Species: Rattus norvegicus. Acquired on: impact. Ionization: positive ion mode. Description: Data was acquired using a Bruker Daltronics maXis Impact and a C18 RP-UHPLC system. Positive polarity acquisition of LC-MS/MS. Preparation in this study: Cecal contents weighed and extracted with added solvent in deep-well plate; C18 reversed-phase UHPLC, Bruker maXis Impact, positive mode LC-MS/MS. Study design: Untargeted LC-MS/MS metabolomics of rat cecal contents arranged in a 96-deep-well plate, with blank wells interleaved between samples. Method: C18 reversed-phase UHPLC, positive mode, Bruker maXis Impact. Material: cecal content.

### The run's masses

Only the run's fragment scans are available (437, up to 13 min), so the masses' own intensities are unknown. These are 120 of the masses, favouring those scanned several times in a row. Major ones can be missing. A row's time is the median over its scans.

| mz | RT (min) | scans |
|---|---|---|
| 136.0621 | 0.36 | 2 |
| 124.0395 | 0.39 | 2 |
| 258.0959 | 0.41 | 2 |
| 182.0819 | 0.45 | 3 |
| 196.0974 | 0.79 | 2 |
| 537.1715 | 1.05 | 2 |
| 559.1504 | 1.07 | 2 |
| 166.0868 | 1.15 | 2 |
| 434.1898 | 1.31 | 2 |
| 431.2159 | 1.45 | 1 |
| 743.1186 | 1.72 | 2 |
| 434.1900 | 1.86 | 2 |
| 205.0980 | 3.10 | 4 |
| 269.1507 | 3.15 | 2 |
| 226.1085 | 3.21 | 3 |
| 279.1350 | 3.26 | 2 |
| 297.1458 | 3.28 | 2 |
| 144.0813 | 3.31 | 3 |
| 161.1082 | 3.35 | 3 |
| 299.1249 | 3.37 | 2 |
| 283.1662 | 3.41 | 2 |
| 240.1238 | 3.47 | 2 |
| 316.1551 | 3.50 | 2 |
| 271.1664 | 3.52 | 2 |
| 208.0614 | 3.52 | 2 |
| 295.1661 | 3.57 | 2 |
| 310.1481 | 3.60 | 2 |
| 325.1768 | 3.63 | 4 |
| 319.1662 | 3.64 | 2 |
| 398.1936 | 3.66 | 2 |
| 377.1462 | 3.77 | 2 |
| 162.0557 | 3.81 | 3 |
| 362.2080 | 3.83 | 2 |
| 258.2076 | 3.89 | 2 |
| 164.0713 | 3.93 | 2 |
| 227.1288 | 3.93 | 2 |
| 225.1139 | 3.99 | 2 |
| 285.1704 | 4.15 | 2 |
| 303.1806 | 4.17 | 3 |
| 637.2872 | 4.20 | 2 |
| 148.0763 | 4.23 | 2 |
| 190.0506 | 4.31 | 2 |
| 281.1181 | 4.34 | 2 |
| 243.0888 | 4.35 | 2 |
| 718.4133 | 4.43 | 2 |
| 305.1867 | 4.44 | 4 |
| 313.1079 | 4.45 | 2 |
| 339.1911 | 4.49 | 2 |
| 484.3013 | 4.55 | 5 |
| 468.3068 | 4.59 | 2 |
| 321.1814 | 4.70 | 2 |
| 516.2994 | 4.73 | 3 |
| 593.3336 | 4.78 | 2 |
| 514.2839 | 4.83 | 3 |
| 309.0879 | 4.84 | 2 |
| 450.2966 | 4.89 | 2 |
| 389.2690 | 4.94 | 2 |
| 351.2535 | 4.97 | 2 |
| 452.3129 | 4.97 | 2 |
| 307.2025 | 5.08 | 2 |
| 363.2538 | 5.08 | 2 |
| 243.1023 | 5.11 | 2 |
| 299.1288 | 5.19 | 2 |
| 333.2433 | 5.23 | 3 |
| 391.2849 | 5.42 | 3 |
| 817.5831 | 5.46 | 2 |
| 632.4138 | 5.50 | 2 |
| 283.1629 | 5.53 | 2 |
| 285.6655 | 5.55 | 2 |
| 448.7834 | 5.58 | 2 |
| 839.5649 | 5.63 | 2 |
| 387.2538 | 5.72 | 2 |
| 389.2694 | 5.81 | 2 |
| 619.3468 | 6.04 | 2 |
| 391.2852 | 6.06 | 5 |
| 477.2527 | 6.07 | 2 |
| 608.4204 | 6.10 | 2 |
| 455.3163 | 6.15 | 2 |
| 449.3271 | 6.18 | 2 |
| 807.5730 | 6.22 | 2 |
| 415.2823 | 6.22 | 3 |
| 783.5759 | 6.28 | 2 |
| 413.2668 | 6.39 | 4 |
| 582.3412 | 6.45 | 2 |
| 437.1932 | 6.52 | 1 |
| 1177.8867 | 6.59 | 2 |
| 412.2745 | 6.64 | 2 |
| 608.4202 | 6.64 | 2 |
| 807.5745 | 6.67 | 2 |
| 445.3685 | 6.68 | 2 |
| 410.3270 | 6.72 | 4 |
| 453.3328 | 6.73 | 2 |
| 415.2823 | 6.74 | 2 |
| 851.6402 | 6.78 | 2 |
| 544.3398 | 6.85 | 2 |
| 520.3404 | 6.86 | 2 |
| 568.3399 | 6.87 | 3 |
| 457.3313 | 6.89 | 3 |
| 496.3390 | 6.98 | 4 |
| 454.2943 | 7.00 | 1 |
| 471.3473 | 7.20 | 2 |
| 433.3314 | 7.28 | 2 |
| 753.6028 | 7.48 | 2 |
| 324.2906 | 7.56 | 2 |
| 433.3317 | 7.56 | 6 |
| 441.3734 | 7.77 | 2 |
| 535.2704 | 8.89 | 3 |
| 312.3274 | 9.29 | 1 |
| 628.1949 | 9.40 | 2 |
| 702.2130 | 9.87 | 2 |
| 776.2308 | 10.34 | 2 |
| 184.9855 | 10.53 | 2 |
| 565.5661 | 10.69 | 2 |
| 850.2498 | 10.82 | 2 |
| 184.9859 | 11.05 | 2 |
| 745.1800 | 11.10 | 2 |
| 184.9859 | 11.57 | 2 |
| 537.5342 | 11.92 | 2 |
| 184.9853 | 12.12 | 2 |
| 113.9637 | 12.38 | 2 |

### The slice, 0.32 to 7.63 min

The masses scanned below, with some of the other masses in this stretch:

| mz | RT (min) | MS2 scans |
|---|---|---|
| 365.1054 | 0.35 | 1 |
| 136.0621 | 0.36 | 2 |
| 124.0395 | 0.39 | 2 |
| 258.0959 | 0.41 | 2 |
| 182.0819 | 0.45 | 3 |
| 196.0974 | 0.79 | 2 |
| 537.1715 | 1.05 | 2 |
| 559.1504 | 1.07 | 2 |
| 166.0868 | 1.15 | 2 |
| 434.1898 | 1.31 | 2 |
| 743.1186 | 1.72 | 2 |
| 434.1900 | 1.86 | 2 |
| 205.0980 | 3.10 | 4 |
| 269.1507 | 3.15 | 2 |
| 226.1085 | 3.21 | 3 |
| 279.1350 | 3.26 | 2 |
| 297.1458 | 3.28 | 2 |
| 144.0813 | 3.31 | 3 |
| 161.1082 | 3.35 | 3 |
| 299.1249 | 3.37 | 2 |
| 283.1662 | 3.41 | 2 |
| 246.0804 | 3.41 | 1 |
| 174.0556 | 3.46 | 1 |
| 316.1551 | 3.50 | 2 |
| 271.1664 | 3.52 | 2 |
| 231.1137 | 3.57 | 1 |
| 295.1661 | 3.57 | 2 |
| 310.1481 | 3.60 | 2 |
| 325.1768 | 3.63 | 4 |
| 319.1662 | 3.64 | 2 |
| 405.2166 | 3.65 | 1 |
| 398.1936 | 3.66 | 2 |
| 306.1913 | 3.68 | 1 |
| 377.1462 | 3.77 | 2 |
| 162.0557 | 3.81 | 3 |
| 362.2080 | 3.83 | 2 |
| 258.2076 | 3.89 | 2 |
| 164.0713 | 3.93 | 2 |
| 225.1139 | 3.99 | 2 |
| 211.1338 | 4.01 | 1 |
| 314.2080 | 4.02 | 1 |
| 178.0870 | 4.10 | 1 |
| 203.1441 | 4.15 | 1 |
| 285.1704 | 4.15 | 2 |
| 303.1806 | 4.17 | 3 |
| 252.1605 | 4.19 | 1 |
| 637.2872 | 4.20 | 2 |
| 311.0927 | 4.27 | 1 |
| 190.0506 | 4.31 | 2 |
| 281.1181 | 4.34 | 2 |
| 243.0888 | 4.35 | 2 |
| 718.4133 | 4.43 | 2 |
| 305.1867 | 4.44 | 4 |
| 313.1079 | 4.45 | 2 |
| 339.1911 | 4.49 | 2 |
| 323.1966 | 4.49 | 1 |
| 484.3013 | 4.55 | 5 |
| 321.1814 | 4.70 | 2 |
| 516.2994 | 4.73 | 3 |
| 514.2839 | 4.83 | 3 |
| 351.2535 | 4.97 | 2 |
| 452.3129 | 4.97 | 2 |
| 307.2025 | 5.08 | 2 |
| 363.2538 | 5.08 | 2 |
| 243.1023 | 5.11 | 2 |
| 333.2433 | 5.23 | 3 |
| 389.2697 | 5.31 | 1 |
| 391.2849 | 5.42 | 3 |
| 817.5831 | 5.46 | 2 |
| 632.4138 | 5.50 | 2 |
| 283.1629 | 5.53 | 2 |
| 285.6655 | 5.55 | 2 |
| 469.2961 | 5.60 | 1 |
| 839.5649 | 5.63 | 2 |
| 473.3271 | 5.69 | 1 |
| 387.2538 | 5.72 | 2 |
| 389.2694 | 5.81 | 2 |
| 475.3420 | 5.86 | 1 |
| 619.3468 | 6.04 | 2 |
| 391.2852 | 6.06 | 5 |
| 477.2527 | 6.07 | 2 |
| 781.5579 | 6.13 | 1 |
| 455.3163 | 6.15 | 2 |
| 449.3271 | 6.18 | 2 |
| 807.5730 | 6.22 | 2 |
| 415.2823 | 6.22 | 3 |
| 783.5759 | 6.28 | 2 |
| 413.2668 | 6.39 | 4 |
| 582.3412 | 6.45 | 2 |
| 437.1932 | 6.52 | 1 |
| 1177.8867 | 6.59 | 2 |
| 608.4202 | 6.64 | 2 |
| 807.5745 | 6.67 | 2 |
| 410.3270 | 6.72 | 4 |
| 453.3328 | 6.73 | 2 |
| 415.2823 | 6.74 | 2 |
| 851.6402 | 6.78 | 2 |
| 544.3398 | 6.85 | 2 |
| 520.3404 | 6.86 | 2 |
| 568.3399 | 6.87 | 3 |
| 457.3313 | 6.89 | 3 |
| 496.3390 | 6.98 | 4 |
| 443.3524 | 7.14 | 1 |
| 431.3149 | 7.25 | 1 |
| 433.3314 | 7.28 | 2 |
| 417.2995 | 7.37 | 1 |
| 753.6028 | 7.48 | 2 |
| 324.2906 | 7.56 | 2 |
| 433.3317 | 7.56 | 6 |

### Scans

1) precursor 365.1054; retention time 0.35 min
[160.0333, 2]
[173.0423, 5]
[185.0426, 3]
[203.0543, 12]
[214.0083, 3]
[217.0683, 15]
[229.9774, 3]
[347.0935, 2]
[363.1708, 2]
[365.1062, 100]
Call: Ion C12H22NaO11+, likely [M+Na]+ of C12H22O11; structure open. (p = 0.92).
Peak assignments: 365.1062 = precursor | 347.0935 = C12H20NaO10+ | 217.0683 = C7H14NaO6+ | 203.0543 = C6H12NaO6+ | 185.0426 = C6H10NaO5+ | 173.0423 = C5H10NaO5+

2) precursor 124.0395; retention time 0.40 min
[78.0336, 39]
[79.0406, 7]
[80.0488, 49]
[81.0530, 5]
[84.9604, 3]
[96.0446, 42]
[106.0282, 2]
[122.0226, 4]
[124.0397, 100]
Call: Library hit: nicotinic acid; C6H5NO2; [M+H]+; O=C(O)c1cccnc1. Ambiguous: Isonicotinic acid (O=C(O)c1ccncc1) fits too. (Pyridines and derivatives).
Peak assignments: 124.0397 = precursor | 106.0282 = C6H4NO+ | 96.0446 = C5H6NO+ | 80.0488 = C5H6N+ | 78.0336 = C5H4N+

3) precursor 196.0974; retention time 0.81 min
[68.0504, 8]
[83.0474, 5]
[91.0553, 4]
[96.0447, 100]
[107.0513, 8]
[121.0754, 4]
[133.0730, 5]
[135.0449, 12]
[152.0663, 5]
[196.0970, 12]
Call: Ion formula C10H14NO3+; adduct and structure open. (p = 0.99).
Structure candidates for C10H13NO3 [M+H]+, most likely first: 0.09 1-[5-(hydroxymethyl)oxolan-2-yl]pyridin-4-one, O=c1ccn(C2CCC(CO)O2)cc1 | 0.04 1-[5-(hydroxymethyl)oxolan-2-yl]pyridin-2-one, O=c1ccccn1C1CCC(CO)O1 | 0.87 something else
Peak assignments: 196.0970 = precursor | 135.0449 = C8H7O2+ | 96.0447 = C5H6NO+ | 91.0553 = C7H7+ | 68.0504 = C4H6N+

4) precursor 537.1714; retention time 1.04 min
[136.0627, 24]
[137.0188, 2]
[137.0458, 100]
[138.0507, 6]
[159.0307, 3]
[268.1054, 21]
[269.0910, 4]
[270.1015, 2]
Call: Ion formula C20H25N8O10+; adduct and structure open. (p = 0.91). Likely class: Purine nucleosides.
Peak assignments: 268.1054 = C10H14N5O4+ | 136.0627 = C5H6N5+

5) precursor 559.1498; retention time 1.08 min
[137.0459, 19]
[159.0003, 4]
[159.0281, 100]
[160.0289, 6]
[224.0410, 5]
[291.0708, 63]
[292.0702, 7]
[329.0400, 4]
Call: Ion formula C20H24N8NaO10+; adduct and structure open. (p = 0.99) Likely class: Purine nucleosides.

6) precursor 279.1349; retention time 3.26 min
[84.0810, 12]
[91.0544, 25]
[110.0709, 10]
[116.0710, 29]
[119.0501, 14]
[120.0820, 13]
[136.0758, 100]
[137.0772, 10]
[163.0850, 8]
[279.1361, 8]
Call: [M+H]+ of C14H18N2O4; probably tyrosyl-proline, NC(Cc1ccc(O)cc1)C(=O)N1CCCC1C(=O)O or a near isomer. (p = 0.89). Likely class: Carboxylic acids and derivatives.
Peak assignments: 279.1361 = precursor | 136.0758 = C8H10NO+ | 120.0820 = C8H10N+ | 119.0501 = C8H7O+ | 116.0710 = C5H10NO2+ | 91.0544 = C7H7+ | 84.0810 = C5H10N+

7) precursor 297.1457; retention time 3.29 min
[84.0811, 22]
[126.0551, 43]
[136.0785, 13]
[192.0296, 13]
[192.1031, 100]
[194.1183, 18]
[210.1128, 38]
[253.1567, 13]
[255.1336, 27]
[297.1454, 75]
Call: Ion C14H21N2O5+, likely [M+H]+ of C14H20N2O5; structure open. (p = 0.90). Likely class: Carboxylic acids and derivatives.
Structure candidates for C14H20N2O5 [M+H]+, most likely first: 0.07 CC(=O)NC(CCCCn1cc(O)c(=O)cc1C)C(=O)O (in silico) | 0.05 CC(=O)NC(CCCCn1ccc(=O)c(O)c1C)C(=O)O (in silico) | 0.04 CC(=O)NC(CCCCNCC(=O)c1ccco1)C(=O)O (in silico) | 0.84 something else
Peak assignments: 297.1454 = precursor | 255.1336 = C12H19N2O4+ | 253.1567 = C13H21N2O3+ | 210.1128 = C11H16NO3+ | 194.1183 = C11H16NO2+ | 192.1031 = C11H14NO2+ | 126.0551 = C6H8NO2+ | 84.0811 = C5H10N+

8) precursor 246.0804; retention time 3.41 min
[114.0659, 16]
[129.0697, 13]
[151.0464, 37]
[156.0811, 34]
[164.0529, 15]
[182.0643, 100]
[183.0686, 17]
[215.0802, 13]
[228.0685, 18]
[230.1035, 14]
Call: Losses from the precursor: CH2O2 + H2O to 182.0643. Low-mass fragments fit 156.0811 C11H10N+, 129.0697 C10H9+. No confident formula. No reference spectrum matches.

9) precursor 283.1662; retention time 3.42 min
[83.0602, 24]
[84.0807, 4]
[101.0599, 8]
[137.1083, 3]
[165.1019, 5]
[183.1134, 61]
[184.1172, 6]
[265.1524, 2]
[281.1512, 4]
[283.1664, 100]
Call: Formula only (level 4): C14H22N2O4, [M+H]+.
Peak assignments: 283.1664 = precursor | 183.1134 = C9H15N2O2+ | 165.1019 = C9H13N2O+ | 137.1083 = C8H13N2+ | 101.0599 = C5H9O2+ | 84.0807 = C5H10N+ | 83.0602 = C4H7N2+

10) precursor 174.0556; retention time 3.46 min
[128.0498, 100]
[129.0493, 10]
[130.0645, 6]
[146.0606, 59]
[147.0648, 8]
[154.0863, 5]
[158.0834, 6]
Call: Ion formula C10H8NO2+; adduct and structure open. (p = 1.00). Likely class: Indoles and derivatives.
Peak assignments: 146.0606 = C9H8NO+ | 130.0645 = C9H8N+ | 128.0498 = C9H6N+

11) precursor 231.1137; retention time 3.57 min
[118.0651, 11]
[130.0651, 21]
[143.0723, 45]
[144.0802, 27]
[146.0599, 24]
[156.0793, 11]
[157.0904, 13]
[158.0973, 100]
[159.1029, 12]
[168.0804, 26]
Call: [M+H]+, C13H14N2O2, CC1NC(C(=O)O)Cc2c1[nH]c1ccccc21, Tetrahydroharman-3-carboxylic acid [level 2]. (Alkaloids and derivatives > Harmala alkaloids).
Peak assignments: 168.0804 = C12H10N+ | 158.0973 = C11H12N+ | 146.0599 = C9H8NO+ | 144.0802 = C10H10N+ | 143.0723 = C10H9N+• | 130.0651 = C9H8N+ indolylmethyl (quinolinium) | 118.0651 = C8H8N+

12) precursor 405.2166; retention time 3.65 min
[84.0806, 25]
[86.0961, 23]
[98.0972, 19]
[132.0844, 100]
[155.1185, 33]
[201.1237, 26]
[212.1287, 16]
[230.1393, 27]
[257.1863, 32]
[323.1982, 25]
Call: Low-mass fragments fit 98.0972 C6H12N+, 86.0961 C5H12N+, 84.0806 C5H10N+. Possible markers: 86.0961 (leucine or isoleucine immonium), 84.0806 (lysine or pipecolate immonium). No confident formula. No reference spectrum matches.

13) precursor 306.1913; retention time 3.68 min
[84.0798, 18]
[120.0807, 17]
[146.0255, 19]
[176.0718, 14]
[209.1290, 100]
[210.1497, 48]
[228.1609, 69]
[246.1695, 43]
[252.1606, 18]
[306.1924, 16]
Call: Losses from the precursor: 3 H2O to 252.1606, C2H4O2 to 246.1695. No confident formula. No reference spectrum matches.

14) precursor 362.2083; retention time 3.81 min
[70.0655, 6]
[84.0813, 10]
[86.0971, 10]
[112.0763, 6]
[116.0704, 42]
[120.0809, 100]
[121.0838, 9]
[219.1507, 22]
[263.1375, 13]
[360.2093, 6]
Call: Ion C19H28N3O4+, likely [M+H]+ of C19H27N3O4; structure open. (p = 0.93). Likely class: Carboxylic acids and derivatives.
Structure candidates for C19H27N3O4 [M+H]+, most likely first: 0.09 Phe-Val-Pro, CC(C)C(NC(=O)C(N)Cc1ccccc1)C(=O)N1CCCC1C(=O)O | 0.07 Val-Phe-Pro, CC(C)C(N)C(=O)NC(Cc1ccccc1)C(=O)N1CCCC1C(=O)O | 0.84 something else
Peak assignments: 219.1507 = C13H19N2O+ | 120.0809 = C8H10N+ | 116.0704 = C5H10NO2+ | 112.0763 = C6H10NO+ | 86.0971 = C5H12N+ | 84.0813 = C5H10N+ | 70.0655 = C4H8N+

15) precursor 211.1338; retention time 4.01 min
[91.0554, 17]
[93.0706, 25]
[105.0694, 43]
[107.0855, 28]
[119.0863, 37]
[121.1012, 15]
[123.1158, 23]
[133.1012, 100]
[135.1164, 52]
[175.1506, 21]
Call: Ion formula C12H19O3+; adduct and structure open. (p = 1.00).
Structure candidates for C12H18O3 [M+H]+, most likely first: 0.18 Jasmonic acid, CCC=CCC1C(=O)CCC1CC(=O)O | 0.82 something else
Peak assignments: 135.1164 = C10H15+ | 133.1012 = C10H13+ | 121.1012 = C9H13+ | 119.0863 = C9H11+ | 107.0855 = C8H11+ | 105.0694 = C8H9+ | 93.0706 = C7H9+ | 91.0554 = C7H7+

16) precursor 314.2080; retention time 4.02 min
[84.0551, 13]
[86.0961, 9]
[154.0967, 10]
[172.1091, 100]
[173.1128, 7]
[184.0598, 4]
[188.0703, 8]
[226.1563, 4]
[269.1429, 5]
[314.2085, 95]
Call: Ion C15H28N3O4+, likely [M+H]+ of C15H27N3O4; structure open. (p = 0.78).
Structure candidates for C15H27N3O4 [M+H]+, most likely first: 0.54 CC(C)=CCCC(C(=O)O)C1CN(CC(O)CCO)C(=N)N1 | 0.46 something else
Peak assignments: 314.2085 = precursor | 226.1563 = C11H20N3O2+ | 184.0598 = C8H10NO4+ | 172.1091 = C7H14N3O2+ | 154.0967 = C7H12N3O+ | 86.0961 = C5H12N+ | 84.0551 = C3H6N3+

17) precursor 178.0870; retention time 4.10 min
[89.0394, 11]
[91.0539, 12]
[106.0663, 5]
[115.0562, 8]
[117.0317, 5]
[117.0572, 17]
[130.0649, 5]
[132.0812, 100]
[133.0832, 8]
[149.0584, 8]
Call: Ion C10H12NO2+, likely [M+H]+ of C10H11NO2; structure open. (p = 0.98).
Structure candidates for C10H11NO2 [M+H]+, most likely first: 0.44 1,2,3,4-tetrahydroquinoline-2-carboxylic acid, O=C(O)C1CCc2ccccc2N1 | 0.04 1,2,3,4-tetrahydroquinolin-2-yl formate, O=COC1CCc2ccccc2N1 | 0.52 something else
Peak assignments: 132.0812 = C9H10N+ | 130.0649 = C9H8N+ | 117.0572 = C8H7N+• | 106.0663 = C7H8N+ | 91.0539 = C7H7+ | 89.0394 = C7H5+

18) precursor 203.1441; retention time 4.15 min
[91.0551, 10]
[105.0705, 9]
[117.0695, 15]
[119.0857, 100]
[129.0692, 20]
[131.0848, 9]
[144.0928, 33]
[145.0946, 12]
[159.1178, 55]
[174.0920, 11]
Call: Ion formula C14H19O+; adduct and structure open. (p = 0.99).
Peak assignments: 159.1178 = C12H15+ | 144.0928 = C11H12+• | 131.0848 = C10H11+ | 129.0692 = C10H9+ | 119.0857 = C9H11+ | 117.0695 = C9H9+ | 105.0705 = C8H9+ | 91.0551 = C7H7+

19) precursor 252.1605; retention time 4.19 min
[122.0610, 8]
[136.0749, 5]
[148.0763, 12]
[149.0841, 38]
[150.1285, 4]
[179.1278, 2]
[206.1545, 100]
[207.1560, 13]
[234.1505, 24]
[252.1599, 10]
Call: Ion C14H22NO3+, likely [M+H]+ of C14H21NO3; structure open. (p = 0.97).
Peak assignments: 252.1599 = precursor | 234.1505 = C14H20NO2+ | 206.1545 = C13H20NO+ | 150.1285 = C10H16N+ | 149.0841 = C9H11NO+• | 148.0763 = C9H10NO+ | 136.0749 = C8H10NO+ | 122.0610 = C7H8NO+

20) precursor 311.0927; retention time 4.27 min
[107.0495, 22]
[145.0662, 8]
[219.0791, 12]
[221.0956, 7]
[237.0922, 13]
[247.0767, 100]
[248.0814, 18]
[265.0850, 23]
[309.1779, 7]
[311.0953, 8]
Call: Ion C18H15O5+, likely [M+H]+ of C18H14O5; structure open. (p = 0.91).
Peak assignments: 311.0953 = precursor | 265.0850 = C17H13O3+ | 247.0767 = C17H11O2+ | 237.0922 = C16H13O2+ | 221.0956 = C16H13O+ | 145.0662 = C10H9O+ | 107.0495 = C7H7O+

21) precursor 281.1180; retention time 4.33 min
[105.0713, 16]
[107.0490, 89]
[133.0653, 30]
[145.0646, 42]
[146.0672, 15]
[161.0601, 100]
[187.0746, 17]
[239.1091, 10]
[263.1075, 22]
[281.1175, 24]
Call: Ion formula C18H17O3+; adduct and structure open. (p = 1.00).
Structure candidates for C18H16O3 [M+H]+, most likely first: 0.39 CC1c2cc(C=CC=O)ccc2OC1c1ccc(O)cc1 | 0.05 Oc1ccc(C2Oc3ccc(O)cc3C3=CCCC32)cc1 | 0.56 something else
Peak assignments: 281.1175 = precursor | 263.1075 = C18H15O2+ | 187.0746 = C12H11O2+ | 161.0601 = C10H9O2+ | 145.0646 = C10H9O+ | 133.0653 = C9H9O+ | 107.0490 = C7H7O+ | 105.0713 = C8H9+

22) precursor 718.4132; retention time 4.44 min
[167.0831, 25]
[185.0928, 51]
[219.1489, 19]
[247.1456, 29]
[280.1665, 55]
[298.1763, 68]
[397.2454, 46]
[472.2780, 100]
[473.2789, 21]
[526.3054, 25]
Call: Ion C35H56N7O9+, likely [M+H]+ of C35H55N7O9; structure open. (p = 0.95). Likely class: Polypeptides.
Structure candidates for C35H55N7O9 [M+H]+, most likely first: 0.14 CC(C)CC(NC(=O)C(CO)NC(=O)C1CCCN1C(=O)C(Cc1ccccc1)NC(=O)C(N)C(C)C)C(=O)NC(C(=O)NCC(=O)O)C(C)C (in silico) | 0.86 something else
Peak assignments: 472.2780 = C21H38N5O7+ | 280.1665 = C14H22N3O3+ | 247.1456 = C14H19N2O2+ | 219.1489 = C13H19N2O+ | 185.0928 = C8H13N2O3+ | 167.0831 = C8H11N2O2+

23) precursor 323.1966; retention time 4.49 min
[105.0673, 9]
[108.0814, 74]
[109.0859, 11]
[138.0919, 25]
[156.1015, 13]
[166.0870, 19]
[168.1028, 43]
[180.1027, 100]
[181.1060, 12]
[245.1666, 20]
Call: Tentative composition C17H27N2O4+. (p = 0.64).
Peak assignments: 245.1666 = C15H21N2O+ | 180.1027 = C10H14NO2+ | 168.1028 = C9H14NO2+ | 166.0870 = C9H12NO2+ | 156.1015 = C8H14NO2+ | 138.0919 = C8H12NO+ | 108.0814 = C7H10N+

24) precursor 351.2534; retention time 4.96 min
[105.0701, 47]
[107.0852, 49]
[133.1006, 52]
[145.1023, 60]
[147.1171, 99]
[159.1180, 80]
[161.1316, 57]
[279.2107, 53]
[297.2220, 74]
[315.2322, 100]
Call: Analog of cholic acid (CC(CCC(=O)O)C1CCC2C3C(O)CC4CC(O)CCC4(C)C3CC(O)C12C); mass difference -58.0419, -C3H6O. 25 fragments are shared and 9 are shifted. Likely C21H34O4, observed as [M+H]+. The link is tentative.
Peak assignments: 315.2322 = C21H31O2+ | 297.2220 = C21H29O+ | 279.2107 = C21H27+ | 159.1180 = C12H15+ | 147.1171 = C11H15+ | 145.1023 = C11H13+ | 133.1006 = C10H13+ | 107.0852 = C8H11+ | 105.0701 = C8H9+

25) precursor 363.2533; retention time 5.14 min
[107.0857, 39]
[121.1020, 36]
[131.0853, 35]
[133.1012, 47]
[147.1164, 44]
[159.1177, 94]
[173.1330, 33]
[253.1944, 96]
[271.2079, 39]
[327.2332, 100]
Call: Ion C22H35O4+, likely [M+H]+ of C22H34O4; structure open. (p = 0.83). Likely class: Steroids and steroid derivatives.
Structure candidates, most likely first: 0.12 Dinorhyocholic acid, CC(C(=O)O)C1CCC2C3C(O)C(O)C4CC(O)CCC4(C)C3CCC12C as [M+H-H2O]+ | 0.09 CC1C(=O)OC2CC3C4CCC5CC(O)C(O)CC5(C)C4CCC3(C)C21 as [M+H]+ | 0.08 CC(C(=O)O)C1CCC2C3CCC4CC(O)CCC4(C)C3C(=O)CC12C as [M+H]+ | 0.07 Dinoravicholic acid, CC(C(=O)O)C1C(O)CC2C3C(O)CC4CC(O)CCC4(C)C3CCC21C as [M+H-H2O]+ | 0.64 something else
Peak assignments: 327.2332 = C22H31O2+ | 271.2079 = C19H27O+ | 253.1944 = C19H25+ | 173.1330 = C13H17+ | 159.1177 = C12H15+ | 147.1164 = C11H15+ | 133.1012 = C10H13+ | 131.0853 = C10H11+ | 121.1020 = C9H13+ | 107.0857 = C8H11+

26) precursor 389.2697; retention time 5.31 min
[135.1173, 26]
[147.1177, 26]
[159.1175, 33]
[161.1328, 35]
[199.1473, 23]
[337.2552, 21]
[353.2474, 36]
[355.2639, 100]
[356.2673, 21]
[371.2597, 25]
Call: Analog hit: 1,3,12-Trihydroxycholan-24-oic acid | CC(CCC(=O)O)C1CCC2C3CCC4CC(O)CC(O)C4(C)C3CC(O)C12C | [M+H-2H2O]+ | delta +15.9949 | +O. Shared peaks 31, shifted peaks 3. Ion formula C24H37O4+. Probably an extra oxygen (hydroxylated or oxidized form); the site is not known. Treat the relationship as a lead only.
Peak assignments: 371.2597 = C24H35O3+ | 353.2474 = C24H33O2+ | 199.1473 = C15H19+ | 161.1328 = C12H17+ | 159.1175 = C12H15+ | 147.1177 = C11H15+ | 135.1173 = C10H15+

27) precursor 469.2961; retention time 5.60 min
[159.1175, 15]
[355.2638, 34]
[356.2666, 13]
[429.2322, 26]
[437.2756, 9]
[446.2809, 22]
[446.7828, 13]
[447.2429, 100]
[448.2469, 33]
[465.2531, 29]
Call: Low-mass fragments fit 159.1175 C12H15+. No confident formula. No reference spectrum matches.

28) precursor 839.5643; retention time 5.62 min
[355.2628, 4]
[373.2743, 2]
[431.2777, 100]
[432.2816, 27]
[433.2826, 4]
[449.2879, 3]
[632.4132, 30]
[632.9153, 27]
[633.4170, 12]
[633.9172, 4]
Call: Ion formula C48H80NaO10+; adduct and structure open. (p = 1.00) Likely class: Steroids and steroid derivatives.

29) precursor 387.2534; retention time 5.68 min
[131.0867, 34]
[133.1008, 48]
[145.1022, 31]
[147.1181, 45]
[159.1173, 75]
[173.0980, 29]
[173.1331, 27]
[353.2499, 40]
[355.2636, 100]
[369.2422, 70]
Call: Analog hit: Muricholic acid | CC(CCC(=O)O)C1CCC2C3C(O)C(O)C4CC(O)CCC4(C)C3CCC12C | [M+H-2H2O]+ | delta +13.9793 | +O -H2. (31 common, 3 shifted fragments) That gives C24H35O4+. The formula is firmer than the structure.
Peak assignments: 369.2422 = C24H33O3+ | 173.1331 = C13H17+ | 159.1173 = C12H15+ | 147.1181 = C11H15+ | 145.1022 = C11H13+ | 133.1008 = C10H13+ | 131.0867 = C10H11+

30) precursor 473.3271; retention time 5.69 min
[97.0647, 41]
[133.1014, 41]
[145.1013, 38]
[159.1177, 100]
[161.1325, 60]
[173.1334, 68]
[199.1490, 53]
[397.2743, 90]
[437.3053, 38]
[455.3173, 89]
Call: Ion formula C29H45O5+; adduct and structure open. (p = 1.00).
Peak assignments: 455.3173 = C29H43O4+ | 437.3053 = C29H41O3+ | 397.2743 = C26H37O3+ | 199.1490 = C15H19+ | 173.1334 = C13H17+ | 161.1325 = C12H17+ | 159.1177 = C12H15+ | 145.1013 = C11H13+ | 133.1014 = C10H13+ | 97.0647 = C6H9O+

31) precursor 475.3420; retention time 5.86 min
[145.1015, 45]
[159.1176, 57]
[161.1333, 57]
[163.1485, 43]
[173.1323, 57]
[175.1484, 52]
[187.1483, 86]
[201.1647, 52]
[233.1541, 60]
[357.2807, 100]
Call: Ion C29H47O5+, likely [M+H]+ of C29H46O5; structure open. (p = 0.83).
Peak assignments: 357.2807 = C24H37O2+ | 233.1541 = C15H21O2+ | 201.1647 = C15H21+ | 187.1483 = C14H19+ | 175.1484 = C13H19+ | 173.1323 = C13H17+ | 163.1485 = C12H19+ | 161.1333 = C12H17+ | 159.1176 = C12H15+ | 145.1015 = C11H13+

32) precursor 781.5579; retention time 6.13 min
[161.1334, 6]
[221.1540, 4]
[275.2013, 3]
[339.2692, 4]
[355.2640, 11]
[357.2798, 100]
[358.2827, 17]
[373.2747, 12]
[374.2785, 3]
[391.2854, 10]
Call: Ion formula C48H77O8+; adduct and structure open. (p = 0.98). Likely class: Steroids and steroid derivatives.
Structure candidates, most likely first: 0.10 7alpha-hydroxy-3-oxo-5beta-cholan-24-oate, CC(CCC(=O)O)C1CCC2C3C(O)CC4CC(=O)CCC4(C)C3CCC12C as [2M+H]+ | 0.05 CC(CCC(=O)O)C1CCC2C3C(O)CC4CC(OC(=O)CCC(C)C5CCC6C7C(O)CC8CC(O)CCC8(C)C7CC(=O)C56C)CCC4(C)C3CCC12C as [M+H]+ | 0.04 12alpha-hydroxy-3-oxo-5beta-cholan-24-oate, CC(CCC(=O)O)C1CCC2C3CCC4CC(=O)CCC4(C)C3CC(O)C12C as [2M+H]+ | 0.81 something else
Peak assignments: 391.2854 = C24H39O4+ | 373.2747 = C24H37O3+ | 357.2798 = C24H37O2+ | 355.2640 = C24H35O2+ | 339.2692 = C24H35O+ | 161.1334 = C12H17+

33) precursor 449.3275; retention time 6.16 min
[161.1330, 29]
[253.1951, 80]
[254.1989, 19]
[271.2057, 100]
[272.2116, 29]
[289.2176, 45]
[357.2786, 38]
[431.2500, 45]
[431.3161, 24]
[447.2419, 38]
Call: Ion formula C27H45O5+; adduct and structure open.

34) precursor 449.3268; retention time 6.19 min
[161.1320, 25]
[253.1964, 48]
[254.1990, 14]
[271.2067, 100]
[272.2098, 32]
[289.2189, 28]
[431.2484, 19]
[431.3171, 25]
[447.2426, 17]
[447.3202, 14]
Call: Ion C27H45O5+, likely [M+H]+ of C27H44O5; structure open. (p = 0.76).
Structure candidates for C27H44O5 [M+H]+, most likely first: 0.24 Paniculogenin, CC1COC2(OC3CC4C5CC(O)C6CC(O)CCC6(C)C5CCC4(C)C3C2C)C(O)C1 | 0.14 CC1C2C(CC3C4CCC5CC(O)CC(O)C5(C)C4CCC32C)OC12CCC(C)(O)CO2 | 0.04 CC1C2C(CC3C4CCC5CC(O)CC(O)C5(C)C4CCC32C)OC12CCC(CO)CO2 | 0.58 something else
Peak assignments: 431.3171 = C27H43O4+ | 289.2189 = C19H29O2+ | 271.2067 = C19H27O+ | 161.1320 = C12H17+

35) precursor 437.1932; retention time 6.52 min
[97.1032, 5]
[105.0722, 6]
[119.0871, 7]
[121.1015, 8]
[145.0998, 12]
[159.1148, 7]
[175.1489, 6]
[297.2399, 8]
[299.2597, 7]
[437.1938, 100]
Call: Tentative composition C24H30NaO6+.

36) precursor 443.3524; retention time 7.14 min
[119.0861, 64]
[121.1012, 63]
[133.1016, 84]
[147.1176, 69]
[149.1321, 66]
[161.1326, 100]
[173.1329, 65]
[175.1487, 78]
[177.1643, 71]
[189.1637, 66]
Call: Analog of Soyaspongenol C (CC1(C)C=CC2(C)CCC3(C)C(=CCC4C5(C)CCC(O)C(C)(CO)C5CCC43C)C2C1); mass difference +1.9793, +O -CH2. 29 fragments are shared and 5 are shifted. Ion C29H47O3+, neutral C29H46O3. The link is tentative.
Peak assignments: 189.1637 = C14H21+ | 177.1643 = C13H21+ | 175.1487 = C13H19+ | 173.1329 = C13H17+ | 161.1326 = C12H17+ | 149.1321 = C11H17+ | 147.1176 = C11H15+ | 133.1016 = C10H13+ | 121.1012 = C9H13+ | 119.0861 = C9H11+

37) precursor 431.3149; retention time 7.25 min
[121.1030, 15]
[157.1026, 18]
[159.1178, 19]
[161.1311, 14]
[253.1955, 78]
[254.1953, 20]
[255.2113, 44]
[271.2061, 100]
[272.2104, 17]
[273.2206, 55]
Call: Ion C27H43O4+, likely [M+H]+ of C27H42O4; structure open. (p = 0.84). Likely class: Steroids and steroid derivatives.
Structure candidates for C27H42O4 [M+H]+, most likely first: 0.05 Isonarthogenin, CC1C2C(CC3C4CC=C5CC(O)CCC5(C)C4CCC32C)OC12CCC(CO)CO2 | 0.05 CC1C2C(CC3C4CCC5CC(O)CCC5(C)C4C=CC32C)OC12CCC(C)(O)CO2 | 0.04 CC(C=O)CCC1(O)OC2CC3C4CC=C5CC(O)CCC5(C)C4CCC3(C)C2C1C | 0.03 Nuatigenin, CC1C2C(CC3C4CC=C5CC(O)CCC5(C)C4CCC32C)OC12CCC(C)(CO)O2 | 0.03 CC(CCC1OC2CC3C4CC=C5CC(O)CCC5(C)C4CCC3(C)C2C1C)C(=O)O | 0.80 something else
Peak assignments: 273.2206 = C19H29O+ | 271.2061 = C19H27O+ | 255.2113 = C19H27+ | 253.1955 = C19H25+ | 159.1178 = C12H15+ | 157.1026 = C12H13+

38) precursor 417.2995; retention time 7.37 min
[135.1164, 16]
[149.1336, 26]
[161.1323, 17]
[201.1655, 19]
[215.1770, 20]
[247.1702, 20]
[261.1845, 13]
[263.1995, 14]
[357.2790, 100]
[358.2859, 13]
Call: Ion formula C26H41O4+; adduct and structure open. (p = 1.00). Likely class: Steroids and steroid derivatives.
Structure candidates, most likely first: 0.10 CC(=O)OC1CCC2(C)C(=CCC3C2CCC2(C)C(C(C)CCC(=O)O)CCC32)C1 as [M+H]+ | 0.10 CC(=O)OC1CCC2(C)C(CCC3C2CC(O)C2(C)C(C(C)CCC(=O)O)CCC32)C1 as [M+H-H2O]+ | 0.80 something else
Peak assignments: 358.2859 = C24H38O2+• | 357.2790 = C24H37O2+ | 263.1995 = C17H27O2+ | 261.1845 = C17H25O2+ | 247.1702 = C16H23O2+ | 201.1655 = C15H21+ | 161.1323 = C12H17+ | 149.1336 = C11H17+ | 135.1164 = C10H15+

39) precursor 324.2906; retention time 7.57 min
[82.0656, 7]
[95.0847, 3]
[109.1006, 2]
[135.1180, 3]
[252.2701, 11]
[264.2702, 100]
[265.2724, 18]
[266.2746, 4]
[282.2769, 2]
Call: Ion formula C20H38NO2+; adduct and structure open. (p = 1.00). Likely class: Sphingolipids.
Peak assignments: 264.2702 = C18H34N+ | 252.2701 = C17H34N+ | 82.0656 = C5H8N+

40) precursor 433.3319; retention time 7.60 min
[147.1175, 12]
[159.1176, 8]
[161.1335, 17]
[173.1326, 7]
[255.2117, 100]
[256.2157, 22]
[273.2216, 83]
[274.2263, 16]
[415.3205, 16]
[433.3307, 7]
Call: Ion formula C27H45O4+; adduct and structure open. (p = 1.00).
Peak assignments: 433.3307 = precursor | 415.3205 = C27H43O3+ | 273.2216 = C19H29O+ | 255.2117 = C19H27+ | 173.1326 = C13H17+ | 161.1335 = C12H17+ | 159.1176 = C12H15+ | 147.1175 = C11H15+

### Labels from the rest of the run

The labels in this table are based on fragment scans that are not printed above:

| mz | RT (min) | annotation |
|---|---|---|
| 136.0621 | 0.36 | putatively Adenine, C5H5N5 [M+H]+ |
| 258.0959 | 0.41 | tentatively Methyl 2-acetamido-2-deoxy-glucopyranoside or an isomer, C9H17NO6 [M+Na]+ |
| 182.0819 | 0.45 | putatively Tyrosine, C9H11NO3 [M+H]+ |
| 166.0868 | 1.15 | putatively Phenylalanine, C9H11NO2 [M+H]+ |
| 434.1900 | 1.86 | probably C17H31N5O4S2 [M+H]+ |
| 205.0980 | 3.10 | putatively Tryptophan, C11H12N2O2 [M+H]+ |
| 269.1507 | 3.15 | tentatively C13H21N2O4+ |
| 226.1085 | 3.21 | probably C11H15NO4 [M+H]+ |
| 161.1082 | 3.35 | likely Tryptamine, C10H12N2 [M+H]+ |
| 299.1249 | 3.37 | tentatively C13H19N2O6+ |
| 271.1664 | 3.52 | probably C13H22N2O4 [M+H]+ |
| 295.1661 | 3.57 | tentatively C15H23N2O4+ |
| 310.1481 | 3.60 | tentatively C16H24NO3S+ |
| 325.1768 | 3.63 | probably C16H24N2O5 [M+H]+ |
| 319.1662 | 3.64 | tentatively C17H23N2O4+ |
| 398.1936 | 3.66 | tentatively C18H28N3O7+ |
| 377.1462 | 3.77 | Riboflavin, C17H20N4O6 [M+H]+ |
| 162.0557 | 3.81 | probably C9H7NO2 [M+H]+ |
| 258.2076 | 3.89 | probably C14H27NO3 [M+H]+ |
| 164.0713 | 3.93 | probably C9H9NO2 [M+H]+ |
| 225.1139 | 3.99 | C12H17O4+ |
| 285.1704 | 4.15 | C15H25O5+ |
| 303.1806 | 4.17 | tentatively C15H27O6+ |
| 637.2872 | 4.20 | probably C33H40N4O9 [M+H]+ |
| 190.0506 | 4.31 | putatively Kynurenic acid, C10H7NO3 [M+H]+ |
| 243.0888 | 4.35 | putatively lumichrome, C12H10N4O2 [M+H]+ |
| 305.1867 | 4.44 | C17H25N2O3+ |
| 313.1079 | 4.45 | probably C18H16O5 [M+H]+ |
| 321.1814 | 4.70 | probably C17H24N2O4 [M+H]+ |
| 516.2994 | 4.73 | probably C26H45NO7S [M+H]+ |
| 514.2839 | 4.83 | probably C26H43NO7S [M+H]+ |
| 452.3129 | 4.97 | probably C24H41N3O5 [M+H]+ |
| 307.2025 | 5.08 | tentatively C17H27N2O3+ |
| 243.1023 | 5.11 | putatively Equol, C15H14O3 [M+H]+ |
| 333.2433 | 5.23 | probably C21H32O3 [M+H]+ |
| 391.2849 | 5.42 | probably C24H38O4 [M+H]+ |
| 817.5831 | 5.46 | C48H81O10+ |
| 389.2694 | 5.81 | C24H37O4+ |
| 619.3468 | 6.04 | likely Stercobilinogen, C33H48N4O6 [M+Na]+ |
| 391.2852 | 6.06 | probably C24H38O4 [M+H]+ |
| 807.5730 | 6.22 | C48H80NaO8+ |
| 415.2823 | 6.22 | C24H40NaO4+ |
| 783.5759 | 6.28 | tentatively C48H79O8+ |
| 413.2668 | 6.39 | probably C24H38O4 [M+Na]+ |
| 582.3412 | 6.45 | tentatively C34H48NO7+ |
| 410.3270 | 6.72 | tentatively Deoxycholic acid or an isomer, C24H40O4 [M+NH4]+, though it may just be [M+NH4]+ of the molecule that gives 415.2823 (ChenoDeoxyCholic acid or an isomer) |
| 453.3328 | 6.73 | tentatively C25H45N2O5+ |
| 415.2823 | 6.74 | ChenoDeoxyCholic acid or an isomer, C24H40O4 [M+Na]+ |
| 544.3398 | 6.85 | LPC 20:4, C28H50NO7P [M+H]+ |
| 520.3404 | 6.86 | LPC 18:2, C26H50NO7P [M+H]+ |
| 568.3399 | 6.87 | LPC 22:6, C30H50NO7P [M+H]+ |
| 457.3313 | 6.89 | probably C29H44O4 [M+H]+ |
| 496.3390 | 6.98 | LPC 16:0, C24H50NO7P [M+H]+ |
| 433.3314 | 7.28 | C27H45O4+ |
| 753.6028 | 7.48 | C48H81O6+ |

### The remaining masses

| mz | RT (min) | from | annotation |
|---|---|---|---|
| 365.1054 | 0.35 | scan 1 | probably C12H22O11 [M+Na]+ |
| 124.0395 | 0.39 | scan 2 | putatively nicotinic acid or an isomer, C6H5NO2 [M+H]+ |
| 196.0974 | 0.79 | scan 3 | C10H14NO3+ |
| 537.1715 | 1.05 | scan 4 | C20H25N8O10+ |
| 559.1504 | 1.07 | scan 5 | C20H24N8NaO10+ |
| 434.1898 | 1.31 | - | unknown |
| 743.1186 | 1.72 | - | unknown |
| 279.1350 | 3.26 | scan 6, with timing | likely tyrosyl-proline or an isomer, C14H18N2O4 [M+H]+, though it may just be [M+H-H2O]+ of the molecule that gives 297.1458 (C14H20N2O5) |
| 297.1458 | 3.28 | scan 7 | probably C14H20N2O5 [M+H]+ |
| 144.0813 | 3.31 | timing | probably [M+H-NH3]+ of the molecule that gives 161.1082 (likely Tryptamine) |
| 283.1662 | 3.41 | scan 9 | probably C14H22N2O4 [M+H]+ |
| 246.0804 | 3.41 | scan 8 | unknown |
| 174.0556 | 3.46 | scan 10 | C10H8NO2+ |
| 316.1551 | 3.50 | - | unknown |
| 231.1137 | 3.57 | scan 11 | putatively Tetrahydroharman-3-carboxylic acid, C13H14N2O2 [M+H]+ |
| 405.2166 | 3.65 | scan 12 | unknown |
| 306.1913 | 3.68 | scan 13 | unknown |
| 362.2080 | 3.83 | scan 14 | probably C19H27N3O4 [M+H]+ |
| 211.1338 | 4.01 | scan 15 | C12H19O3+ |
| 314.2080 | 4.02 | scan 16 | probably C15H27N3O4 [M+H]+ |
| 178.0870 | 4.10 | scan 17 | probably C10H11NO2 [M+H]+ |
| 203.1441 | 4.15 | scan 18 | C14H19O+ |
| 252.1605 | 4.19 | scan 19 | probably C14H21NO3 [M+H]+ |
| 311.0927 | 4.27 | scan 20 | probably C18H14O5 [M+H]+ |
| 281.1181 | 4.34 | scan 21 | C18H17O3+ |
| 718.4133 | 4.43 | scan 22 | probably C35H55N7O9 [M+H]+ |
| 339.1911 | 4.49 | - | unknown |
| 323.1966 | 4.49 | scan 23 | tentatively C17H27N2O4+ |
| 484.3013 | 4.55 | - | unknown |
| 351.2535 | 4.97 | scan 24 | probably C21H34O4 [M+H]+ |
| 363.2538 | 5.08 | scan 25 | probably C22H34O4 [M+H]+ |
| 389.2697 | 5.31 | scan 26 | C24H37O4+ |
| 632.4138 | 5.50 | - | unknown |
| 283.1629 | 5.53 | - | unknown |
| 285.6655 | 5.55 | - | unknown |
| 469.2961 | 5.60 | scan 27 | unknown |
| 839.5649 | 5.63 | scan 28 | C48H80NaO10+ |
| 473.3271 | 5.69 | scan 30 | C29H45O5+ |
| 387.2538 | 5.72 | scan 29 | C24H35O4+ |
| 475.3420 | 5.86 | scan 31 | probably C29H46O5 [M+H]+ |
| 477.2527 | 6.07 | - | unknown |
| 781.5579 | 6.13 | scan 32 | C48H77O8+ |
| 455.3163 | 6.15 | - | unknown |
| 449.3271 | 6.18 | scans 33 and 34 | probably C27H44O5 [M+H]+ |
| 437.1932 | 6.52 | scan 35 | tentatively C24H30NaO6+ |
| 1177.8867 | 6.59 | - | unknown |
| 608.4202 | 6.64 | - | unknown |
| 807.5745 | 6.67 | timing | probably [2M+Na]+ of the molecule that gives 415.2823 (ChenoDeoxyCholic acid or an isomer) |
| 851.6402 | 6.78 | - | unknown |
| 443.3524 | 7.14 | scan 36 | C29H47O3+ |
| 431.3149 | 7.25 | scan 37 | probably C27H42O4 [M+H]+ |
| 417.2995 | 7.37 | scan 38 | C26H41O4+ |
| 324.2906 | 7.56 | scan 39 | C20H38NO2+ |
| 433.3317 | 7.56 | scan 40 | C27H45O4+ |

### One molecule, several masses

- At 3.35 min, 2 masses probably come from one molecule, likely Tryptamine (C10H12N2): 161.1082 [M+H]+ and 144.0813 [M+H-NH3]+.
- At 6.74 min, 2 masses probably come from one molecule, ChenoDeoxyCholic acid or an isomer (C24H40O4): 415.2823 [M+Na]+ and 807.5745 [2M+Na]+.